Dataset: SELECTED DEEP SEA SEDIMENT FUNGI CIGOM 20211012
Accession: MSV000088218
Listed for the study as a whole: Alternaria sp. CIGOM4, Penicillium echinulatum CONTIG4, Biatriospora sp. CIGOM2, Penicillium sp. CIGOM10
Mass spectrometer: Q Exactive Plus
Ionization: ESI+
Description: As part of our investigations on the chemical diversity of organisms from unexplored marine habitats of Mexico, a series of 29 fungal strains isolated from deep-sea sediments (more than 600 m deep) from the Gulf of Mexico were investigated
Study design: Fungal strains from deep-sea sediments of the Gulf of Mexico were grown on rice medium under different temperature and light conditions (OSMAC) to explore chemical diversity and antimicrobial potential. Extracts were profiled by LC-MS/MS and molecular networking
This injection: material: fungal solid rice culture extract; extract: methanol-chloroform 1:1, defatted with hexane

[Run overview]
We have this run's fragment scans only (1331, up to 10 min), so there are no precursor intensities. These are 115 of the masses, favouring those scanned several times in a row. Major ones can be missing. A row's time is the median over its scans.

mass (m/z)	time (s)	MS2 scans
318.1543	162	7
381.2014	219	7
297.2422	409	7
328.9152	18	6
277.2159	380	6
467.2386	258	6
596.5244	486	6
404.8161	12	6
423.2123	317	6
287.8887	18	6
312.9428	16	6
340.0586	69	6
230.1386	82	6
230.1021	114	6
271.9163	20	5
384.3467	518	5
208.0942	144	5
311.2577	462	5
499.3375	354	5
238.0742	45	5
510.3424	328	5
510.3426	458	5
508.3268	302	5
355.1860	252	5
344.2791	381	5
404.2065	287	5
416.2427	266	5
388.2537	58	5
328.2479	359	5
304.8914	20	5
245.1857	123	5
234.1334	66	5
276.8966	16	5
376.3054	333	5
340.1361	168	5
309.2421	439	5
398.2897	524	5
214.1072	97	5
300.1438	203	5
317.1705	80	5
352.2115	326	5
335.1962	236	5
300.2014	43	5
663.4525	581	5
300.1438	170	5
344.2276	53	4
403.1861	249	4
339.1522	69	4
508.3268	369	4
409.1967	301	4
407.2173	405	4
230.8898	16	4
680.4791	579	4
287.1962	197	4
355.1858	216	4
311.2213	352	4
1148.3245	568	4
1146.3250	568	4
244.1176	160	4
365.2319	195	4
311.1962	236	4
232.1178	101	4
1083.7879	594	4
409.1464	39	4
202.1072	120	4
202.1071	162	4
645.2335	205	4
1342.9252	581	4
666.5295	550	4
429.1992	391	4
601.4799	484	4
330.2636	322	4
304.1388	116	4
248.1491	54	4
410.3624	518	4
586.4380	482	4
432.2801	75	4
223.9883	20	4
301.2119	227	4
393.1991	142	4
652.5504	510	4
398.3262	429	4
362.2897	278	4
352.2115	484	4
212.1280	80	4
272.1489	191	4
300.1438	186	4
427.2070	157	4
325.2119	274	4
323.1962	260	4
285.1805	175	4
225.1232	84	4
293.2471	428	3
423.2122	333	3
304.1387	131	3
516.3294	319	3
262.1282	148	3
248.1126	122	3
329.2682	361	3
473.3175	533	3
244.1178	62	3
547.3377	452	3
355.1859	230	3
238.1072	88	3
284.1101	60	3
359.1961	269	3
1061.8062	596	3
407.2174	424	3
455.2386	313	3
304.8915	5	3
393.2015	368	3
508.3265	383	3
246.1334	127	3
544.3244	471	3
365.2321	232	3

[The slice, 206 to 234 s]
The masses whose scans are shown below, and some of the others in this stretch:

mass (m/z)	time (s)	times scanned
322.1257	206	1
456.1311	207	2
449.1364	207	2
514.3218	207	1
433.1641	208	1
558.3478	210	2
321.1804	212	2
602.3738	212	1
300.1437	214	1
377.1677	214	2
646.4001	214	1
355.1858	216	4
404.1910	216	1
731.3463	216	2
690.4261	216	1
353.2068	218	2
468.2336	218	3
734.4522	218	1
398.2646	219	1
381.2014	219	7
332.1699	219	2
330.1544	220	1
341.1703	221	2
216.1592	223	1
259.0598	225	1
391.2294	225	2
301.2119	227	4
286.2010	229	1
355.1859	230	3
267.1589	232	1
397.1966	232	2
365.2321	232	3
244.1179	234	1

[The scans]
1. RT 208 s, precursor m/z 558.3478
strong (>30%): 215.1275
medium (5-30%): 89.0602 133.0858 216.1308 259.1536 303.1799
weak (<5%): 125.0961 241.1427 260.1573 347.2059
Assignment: Ion C25H52NO12+, likely [M+NH4]+ of C25H48O12; structure open.
Possible structures for C25H48O12 [M+NH4]+ (probability): O=C(O)CCCCCCCC(=O)OCCOCCOCCOCCOCCOCCOCCOCCO (in silico) (13%) | O=C(CCCCCCCC(=O)OCCOCCOCCOCCO)OCCOCCOCCOCCO (in silico) (9%) | something else (78%)
Fragment ions: 303.1799: C15H27O6+ | 259.1536: C13H23O5+ | 215.1275: C11H19O4+ | 133.0858: C6H13O3+ | 89.0602: C4H9O2+

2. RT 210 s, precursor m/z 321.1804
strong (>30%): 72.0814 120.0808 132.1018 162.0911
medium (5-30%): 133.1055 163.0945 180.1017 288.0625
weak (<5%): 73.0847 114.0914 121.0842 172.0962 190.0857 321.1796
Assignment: Tentatively COC(=O)C(NC(=O)C(Cc1ccccc1)NC(C)=O)C(C)C or a related isomer (C17H24N2O4, [M+H]+). Likely class: Carboxylic acids and derivatives.
Fragment ions: 321.1796: C17H25N2O4+ precursor | 180.1017: C10H14NO2+ | 162.0911: C10H12NO+ | 132.1018: C6H14NO2+ | 120.0808: C8H10N+ | 72.0814: C4H10N+

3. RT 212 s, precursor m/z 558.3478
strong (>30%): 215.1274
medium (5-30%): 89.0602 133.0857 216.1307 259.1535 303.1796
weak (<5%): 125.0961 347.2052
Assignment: Ion C25H52NO12+, likely [M+NH4]+ of C25H48O12; structure open.
Possible structures for C25H48O12 [M+NH4]+ (probability): O=C(O)CCCCCCCC(=O)OCCOCCOCCOCCOCCOCCOCCOCCO (in silico) (13%) | O=C(CCCCCCCC(=O)OCCOCCOCCOCCO)OCCOCCOCCOCCO (in silico) (9%) | something else (78%)
Fragment ions: 215.1274: C11H19O4+ | 133.0857: C6H13O3+ | 89.0602: C4H9O2+

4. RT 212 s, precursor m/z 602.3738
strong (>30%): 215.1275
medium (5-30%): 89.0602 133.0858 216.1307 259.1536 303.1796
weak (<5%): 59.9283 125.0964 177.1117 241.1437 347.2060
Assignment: Ion C27H56NO13+, likely [M+NH4]+ of C27H52O13; structure open.
Possible structures for C27H52O13 [M+NH4]+ (probability): O=C(O)CCCCCCCC(=O)OCCOCCOCCOCCOCCOCCOCCOCCOCCO (in silico) (15%) | O=C(CCCCCCCC(=O)OCCOCCOCCOCCOCCO)OCCOCCOCCOCCO (in silico) (7%) | something else (78%)
Fragment ions: 259.1536: C13H23O5+ | 215.1275: C11H19O4+ | 133.0858: C6H13O3+ | 89.0602: C4H9O2+

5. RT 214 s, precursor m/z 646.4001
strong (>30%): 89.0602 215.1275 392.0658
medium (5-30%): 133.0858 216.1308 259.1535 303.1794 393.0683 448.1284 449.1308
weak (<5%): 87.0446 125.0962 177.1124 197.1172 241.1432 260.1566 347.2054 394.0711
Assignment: Ion C29H60NO14+, likely [M+NH4]+ of C29H56O14; structure open.
Possible structures for C29H56O14 [M+NH4]+ (probability): O=C(O)CCCCCCCC(=O)OCCOCCOCCOCCOCCOCCOCCOCCOCCOCCO (in silico) (16%) | something else (84%)
Fragment ions: 215.1275: C11H19O4+ | 133.0858: C6H13O3+ | 89.0602: C4H9O2+

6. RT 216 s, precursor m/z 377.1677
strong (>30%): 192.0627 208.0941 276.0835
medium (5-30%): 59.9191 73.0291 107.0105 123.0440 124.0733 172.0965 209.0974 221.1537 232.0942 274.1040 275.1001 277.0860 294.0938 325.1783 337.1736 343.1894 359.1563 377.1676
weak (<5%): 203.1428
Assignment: Ion C17H26N2NaO6+, likely [M+Na]+ of C17H26N2O6; structure open.
Fragment ions: 377.1676: C17H26N2NaO6+ precursor | 275.1001: C12H16N2NaO4+ | 232.0942: C11H15NNaO3+ | 221.1537: C14H21O2+ | 208.0941: C9H15NNaO3+ | 203.1428: C14H19O+ | 192.0627: C8H11NNaO3+ | 172.0965: C8H14NO3+ | 124.0733: C5H11NNaO+ | 123.0440: C7H7O2+ | 107.0105: C4H4NaO2+ | 73.0291: C3H5O2+

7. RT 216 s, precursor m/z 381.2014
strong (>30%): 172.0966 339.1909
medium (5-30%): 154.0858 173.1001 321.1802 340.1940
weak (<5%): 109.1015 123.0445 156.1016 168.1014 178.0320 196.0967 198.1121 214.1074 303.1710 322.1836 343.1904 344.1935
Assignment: Tentative composition C19H29N2O6+.

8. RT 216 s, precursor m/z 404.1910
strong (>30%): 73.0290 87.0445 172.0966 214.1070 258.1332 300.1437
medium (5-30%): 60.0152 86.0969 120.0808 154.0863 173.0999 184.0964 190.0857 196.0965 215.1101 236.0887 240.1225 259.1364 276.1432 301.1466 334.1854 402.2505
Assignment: Mass differences fit C6H10O4 to 258.1332. Fragments with one fitting formula: 154.0863 C8H12NO2+, 120.0808 C8H10N+, 87.0445 C4H7O2+, 86.0969 C5H12N+.

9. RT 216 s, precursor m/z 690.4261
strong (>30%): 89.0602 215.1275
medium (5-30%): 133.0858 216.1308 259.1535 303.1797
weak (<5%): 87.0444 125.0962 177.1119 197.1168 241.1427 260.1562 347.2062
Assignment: Ion C31H64NO15+, likely [M+NH4]+ of C31H60O15; structure open.
Possible structures for C31H60O15 [M+NH4]+ (probability): O=C(O)CCCCCCCC(=O)OCCOCCOCCOCCOCCOCCOCCOCCOCCOCCOCCO (in silico) (20%) | something else (80%)
Fragment ions: 259.1535: C13H23O5+ | 215.1275: C11H19O4+ | 133.0858: C6H13O3+ | 89.0602: C4H9O2+

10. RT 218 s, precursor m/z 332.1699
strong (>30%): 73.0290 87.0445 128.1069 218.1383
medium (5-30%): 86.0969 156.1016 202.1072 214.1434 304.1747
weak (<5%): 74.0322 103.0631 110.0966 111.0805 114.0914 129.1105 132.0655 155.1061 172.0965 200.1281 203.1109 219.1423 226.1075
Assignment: Composition C15H26NO7+; not identified further.
Fragment ions: 226.1075: C11H16NO4+ | 218.1383: C10H20NO4+ | 214.1434: C11H20NO3+ | 202.1072: C9H16NO4+ | 172.0965: C8H14NO3+ | 156.1016: C8H14NO2+ | 128.1069: C7H14NO+ | 110.0966: C7H12N+ | 87.0445: C4H7O2+ | 86.0969: C5H12N+ | 73.0290: C3H5O2+

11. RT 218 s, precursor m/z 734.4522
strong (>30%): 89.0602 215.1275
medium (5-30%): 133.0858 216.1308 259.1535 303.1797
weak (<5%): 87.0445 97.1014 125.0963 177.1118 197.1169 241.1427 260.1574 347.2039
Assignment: Ion C33H68NO16+, likely [M+NH4]+ of C33H64O16; structure open.
Fragment ions: 259.1535: C13H23O5+ | 215.1275: C11H19O4+ | 133.0858: C6H13O3+ | 89.0602: C4H9O2+

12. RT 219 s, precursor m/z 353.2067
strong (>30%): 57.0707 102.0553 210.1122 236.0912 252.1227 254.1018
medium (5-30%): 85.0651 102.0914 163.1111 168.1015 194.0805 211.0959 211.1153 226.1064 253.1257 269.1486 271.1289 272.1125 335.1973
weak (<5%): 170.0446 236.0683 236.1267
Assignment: Tentative composition C18H29N2O5+.
Fragment ions: 335.1973: C18H27N2O4+ loss of H2O | 271.1289: C12H19N2O5+ loss of C6H10 | 254.1018: C12H16NO5+ loss of C6H13N | 252.1227: C13H18NO4+ | 236.0912: C12H14NO4+ | 211.0959: C11H15O4+ | 210.1122: C11H16NO3+ | 168.1015: C9H14NO2+ | 102.0914: C5H12NO+ | 102.0553: C4H8NO2+ | 85.0651: C5H9O+ | 57.0707: C4H9+

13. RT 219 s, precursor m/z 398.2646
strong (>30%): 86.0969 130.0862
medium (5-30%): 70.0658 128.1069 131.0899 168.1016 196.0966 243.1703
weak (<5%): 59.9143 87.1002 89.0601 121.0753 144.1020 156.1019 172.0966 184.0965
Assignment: Ion C20H36N3O5+, likely [M+H]+ of C20H35N3O5; structure open.
Fragment ions: 243.1703: C12H23N2O3+ | 196.0966: C10H14NO3+ | 168.1016: C9H14NO2+ | 156.1019: C8H14NO2+ | 130.0862: C6H12NO2+ | 128.1069: C7H14NO+ | 86.0969: C5H12N+ | 70.0658: C4H8N+

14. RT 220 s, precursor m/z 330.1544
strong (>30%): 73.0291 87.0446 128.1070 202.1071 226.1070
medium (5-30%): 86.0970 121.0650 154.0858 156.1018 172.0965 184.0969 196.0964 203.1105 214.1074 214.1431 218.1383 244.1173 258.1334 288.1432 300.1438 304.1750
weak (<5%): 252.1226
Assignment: Ion C15H24NO7+, likely [M+H]+ of C15H23NO7; structure open.
Fragment ions: 300.1438: C14H22NO6+ loss of CH2O | 258.1334: C12H20NO5+ loss of C3H4O2 | 252.1226: C13H18NO4+ loss of C2H6O3 | 226.1070: C11H16NO4+ | 218.1383: C10H20NO4+ | 214.1074: C10H16NO4+ | 202.1071: C9H16NO4+ | 196.0964: C10H14NO3+ | 184.0969: C9H14NO3+ | 172.0965: C8H14NO3+ | 156.1018: C8H14NO2+ | 154.0858: C8H12NO2+ | 128.1070: C7H14NO+ | 121.0650: C8H9O+ | 87.0446: C4H7O2+ | 86.0970: C5H12N+ | 73.0291: C3H5O2+

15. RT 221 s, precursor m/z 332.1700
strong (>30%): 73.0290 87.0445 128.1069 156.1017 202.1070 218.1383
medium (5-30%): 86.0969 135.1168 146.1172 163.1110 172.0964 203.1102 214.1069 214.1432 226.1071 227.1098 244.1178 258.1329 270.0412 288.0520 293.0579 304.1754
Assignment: Composition C15H26NO7+; not identified further.
Fragment ions: 304.1754: C14H26NO6+ loss of CO | 244.1178: C11H18NO5+ loss of C4H8O2 | 226.1071: C11H16NO4+ | 218.1383: C10H20NO4+ | 214.1069: C10H16NO4+ | 202.1070: C9H16NO4+ | 172.0964: C8H14NO3+ | 156.1017: C8H14NO2+ | 146.1172: C7H16NO2+ | 135.1168: C10H15+ | 128.1069: C7H14NO+ | 87.0445: C4H7O2+ | 86.0969: C5H12N+ | 73.0290: C3H5O2+

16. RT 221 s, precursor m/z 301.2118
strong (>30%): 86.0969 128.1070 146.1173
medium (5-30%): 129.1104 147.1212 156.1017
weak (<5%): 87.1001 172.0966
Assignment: Ion C15H29N2O4+, likely [M+H]+ of C15H28N2O4; structure open. Likely class: Carboxylic acids and derivatives.
Fragment ions: 156.1017: C8H14NO2+ | 146.1173: C7H16NO2+ | 128.1070: C7H14NO+ | 86.0969: C5H12N+

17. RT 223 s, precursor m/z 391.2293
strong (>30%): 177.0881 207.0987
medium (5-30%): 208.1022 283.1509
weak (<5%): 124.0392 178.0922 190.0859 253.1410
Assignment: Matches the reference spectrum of Hexa(methoxymethyl)melamine. Formula C15H30N6O6, ion [M+H]+, structure COCN(COC)c1nc(N(COC)COC)nc(N(COC)COC)n1. Belongs to Organic nitrogen compounds > Organonitrogen compounds.

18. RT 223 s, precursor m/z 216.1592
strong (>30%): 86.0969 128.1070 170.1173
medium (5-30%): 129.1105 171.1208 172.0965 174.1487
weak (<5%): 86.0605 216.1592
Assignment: C11H21NO3, seen as [M+H]+; assigned to Ethyl 3-(N-butylacetamido)propionate, CCCCN(CCC(=O)OCC)C(C)=O. Likely class: Carboxylic acids and derivatives.
Possible structures for C11H21NO3 [M+H]+ (probability): Ethyl 3-(N-butylacetamido)propionate, CCCCN(CCC(=O)OCC)C(C)=O (95%) | something else (5%)
Fragment ions: 216.1592: C11H22NO3+ precursor | 174.1487: C9H20NO2+ loss of C2H2O | 172.0965: C8H14NO3+ loss of C3H8 | 170.1173: C9H16NO2+ loss of C2H6O | 128.1070: C7H14NO+ from *CN(CCCC)C(C)=O | 86.0969: C5H12N+

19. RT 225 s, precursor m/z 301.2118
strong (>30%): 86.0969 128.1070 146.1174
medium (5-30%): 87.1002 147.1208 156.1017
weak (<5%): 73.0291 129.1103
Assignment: Ion C15H29N2O4+, likely [M+H]+ of C15H28N2O4; structure open. Likely class: Carboxylic acids and derivatives.
Fragment ions: 156.1017: C8H14NO2+ | 146.1174: C7H16NO2+ | 128.1070: C7H14NO+ | 86.0969: C5H12N+

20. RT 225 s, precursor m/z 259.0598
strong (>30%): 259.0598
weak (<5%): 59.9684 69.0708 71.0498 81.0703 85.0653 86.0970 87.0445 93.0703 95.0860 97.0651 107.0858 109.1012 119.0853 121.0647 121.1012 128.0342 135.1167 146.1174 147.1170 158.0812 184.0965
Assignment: Fragments with one fitting formula: 128.0342 C5H6NO3+, 121.0647 C8H9O+, 107.0858 C8H11+, 97.0651 C6H9O+, 93.0703 C7H9+, 87.0445 C4H7O2+, 85.0653 C5H9O+, 81.0703 C6H9+.

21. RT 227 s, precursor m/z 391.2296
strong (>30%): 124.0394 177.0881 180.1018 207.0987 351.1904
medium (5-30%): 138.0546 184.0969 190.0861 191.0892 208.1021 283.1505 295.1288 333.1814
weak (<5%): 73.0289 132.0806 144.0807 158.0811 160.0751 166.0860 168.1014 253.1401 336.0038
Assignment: [M+H]+ of C15H30N6O6, probably Hexa(methoxymethyl)melamine, COCN(COC)c1nc(N(COC)COC)nc(N(COC)COC)n1.
Possible structures for C15H30N6O6 [M+H]+ (probability): Hexa(methoxymethyl)melamine, COCN(COC)c1nc(N(COC)COC)nc(N(COC)COC)n1 (84%) | something else (16%)
Fragment ions: 253.1401: C9H21N2O6+ | 190.0861: C11H12NO2+ | 184.0969: C9H14NO3+ | 180.1018: C10H14NO2+ | 138.0546: C7H8NO2+ | 124.0394: C6H6NO2+ | 73.0289: C3H5O2+

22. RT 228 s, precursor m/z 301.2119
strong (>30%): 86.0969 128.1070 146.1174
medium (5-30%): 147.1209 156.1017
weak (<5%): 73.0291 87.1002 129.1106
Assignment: Ion C15H29N2O4+, likely [M+H]+ of C15H28N2O4; structure open. Likely class: Carboxylic acids and derivatives.
Fragment ions: 156.1017: C8H14NO2+ | 146.1174: C7H16NO2+ | 128.1070: C7H14NO+ | 86.0969: C5H12N+ | 73.0291: C3H5O2+

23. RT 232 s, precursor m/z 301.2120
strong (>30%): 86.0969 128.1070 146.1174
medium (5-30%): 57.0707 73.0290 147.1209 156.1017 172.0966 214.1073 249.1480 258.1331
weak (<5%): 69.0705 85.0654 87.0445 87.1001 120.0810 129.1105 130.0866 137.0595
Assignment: Ion C15H29N2O4+, likely [M+H]+ of C15H28N2O4; structure open. Likely class: Carboxylic acids and derivatives.
Fragment ions: 214.1073: C10H16NO4+ loss of C5H13N | 172.0966: C8H14NO3+ | 156.1017: C8H14NO2+ | 146.1174: C7H16NO2+ | 130.0866: C6H12NO2+ | 128.1070: C7H14NO+ | 120.0810: C8H10N+ | 86.0969: C5H12N+ | 73.0290: C3H5O2+ | 57.0707: C4H9+

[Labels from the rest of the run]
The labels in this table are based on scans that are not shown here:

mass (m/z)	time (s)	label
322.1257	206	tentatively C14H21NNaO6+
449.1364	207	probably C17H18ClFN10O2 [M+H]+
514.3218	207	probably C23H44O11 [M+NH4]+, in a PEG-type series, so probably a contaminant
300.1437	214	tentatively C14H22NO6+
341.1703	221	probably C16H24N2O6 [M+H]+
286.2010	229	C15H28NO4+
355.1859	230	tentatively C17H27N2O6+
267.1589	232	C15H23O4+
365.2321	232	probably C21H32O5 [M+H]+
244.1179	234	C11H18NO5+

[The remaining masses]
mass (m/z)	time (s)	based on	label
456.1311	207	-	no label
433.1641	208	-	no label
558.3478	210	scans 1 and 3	probably C25H48O12 [M+NH4]+, in a PEG-type series, so probably a contaminant
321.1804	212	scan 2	tentatively COC(=O)C(NC(=O)C(Cc1ccccc1)NC(C)=O)C(C)C or an isomer, C17H24N2O4 [M+H]+
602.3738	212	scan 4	probably C27H52O13 [M+NH4]+, in a PEG-type series, so probably a contaminant
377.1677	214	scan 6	probably C17H26N2O6 [M+Na]+
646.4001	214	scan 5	probably C29H56O14 [M+NH4]+, in a PEG-type series, so probably a contaminant
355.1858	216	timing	probably [M+H]+ of the molecule that gives 377.1677 (C17H26N2O6)
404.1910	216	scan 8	no label
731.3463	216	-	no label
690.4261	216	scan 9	probably C31H60O15 [M+NH4]+, in a PEG-type series, so probably a contaminant
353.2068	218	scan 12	tentatively C18H29N2O5+
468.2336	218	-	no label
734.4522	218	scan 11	probably C33H64O16 [M+NH4]+, in a PEG-type series, so probably a contaminant
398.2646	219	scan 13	probably C20H35N3O5 [M+H]+
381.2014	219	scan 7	tentatively C19H29N2O6+
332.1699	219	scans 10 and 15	C15H26NO7+
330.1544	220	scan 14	probably C15H23NO7 [M+H]+
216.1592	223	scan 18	Ethyl 3-(N-butylacetamido)propionate, C11H21NO3 [M+H]+
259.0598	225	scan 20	no label
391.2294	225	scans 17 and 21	putatively Hexa(methoxymethyl)melamine, C15H30N6O6 [M+H]+, usually a lab contaminant
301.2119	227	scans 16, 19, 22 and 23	probably C15H28N2O4 [M+H]+
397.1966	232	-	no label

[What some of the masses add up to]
- At 214 s, 2 masses probably come from one molecule, C17H26N2O6: 377.1677 [M+Na]+ and 355.1858 [M+H]+.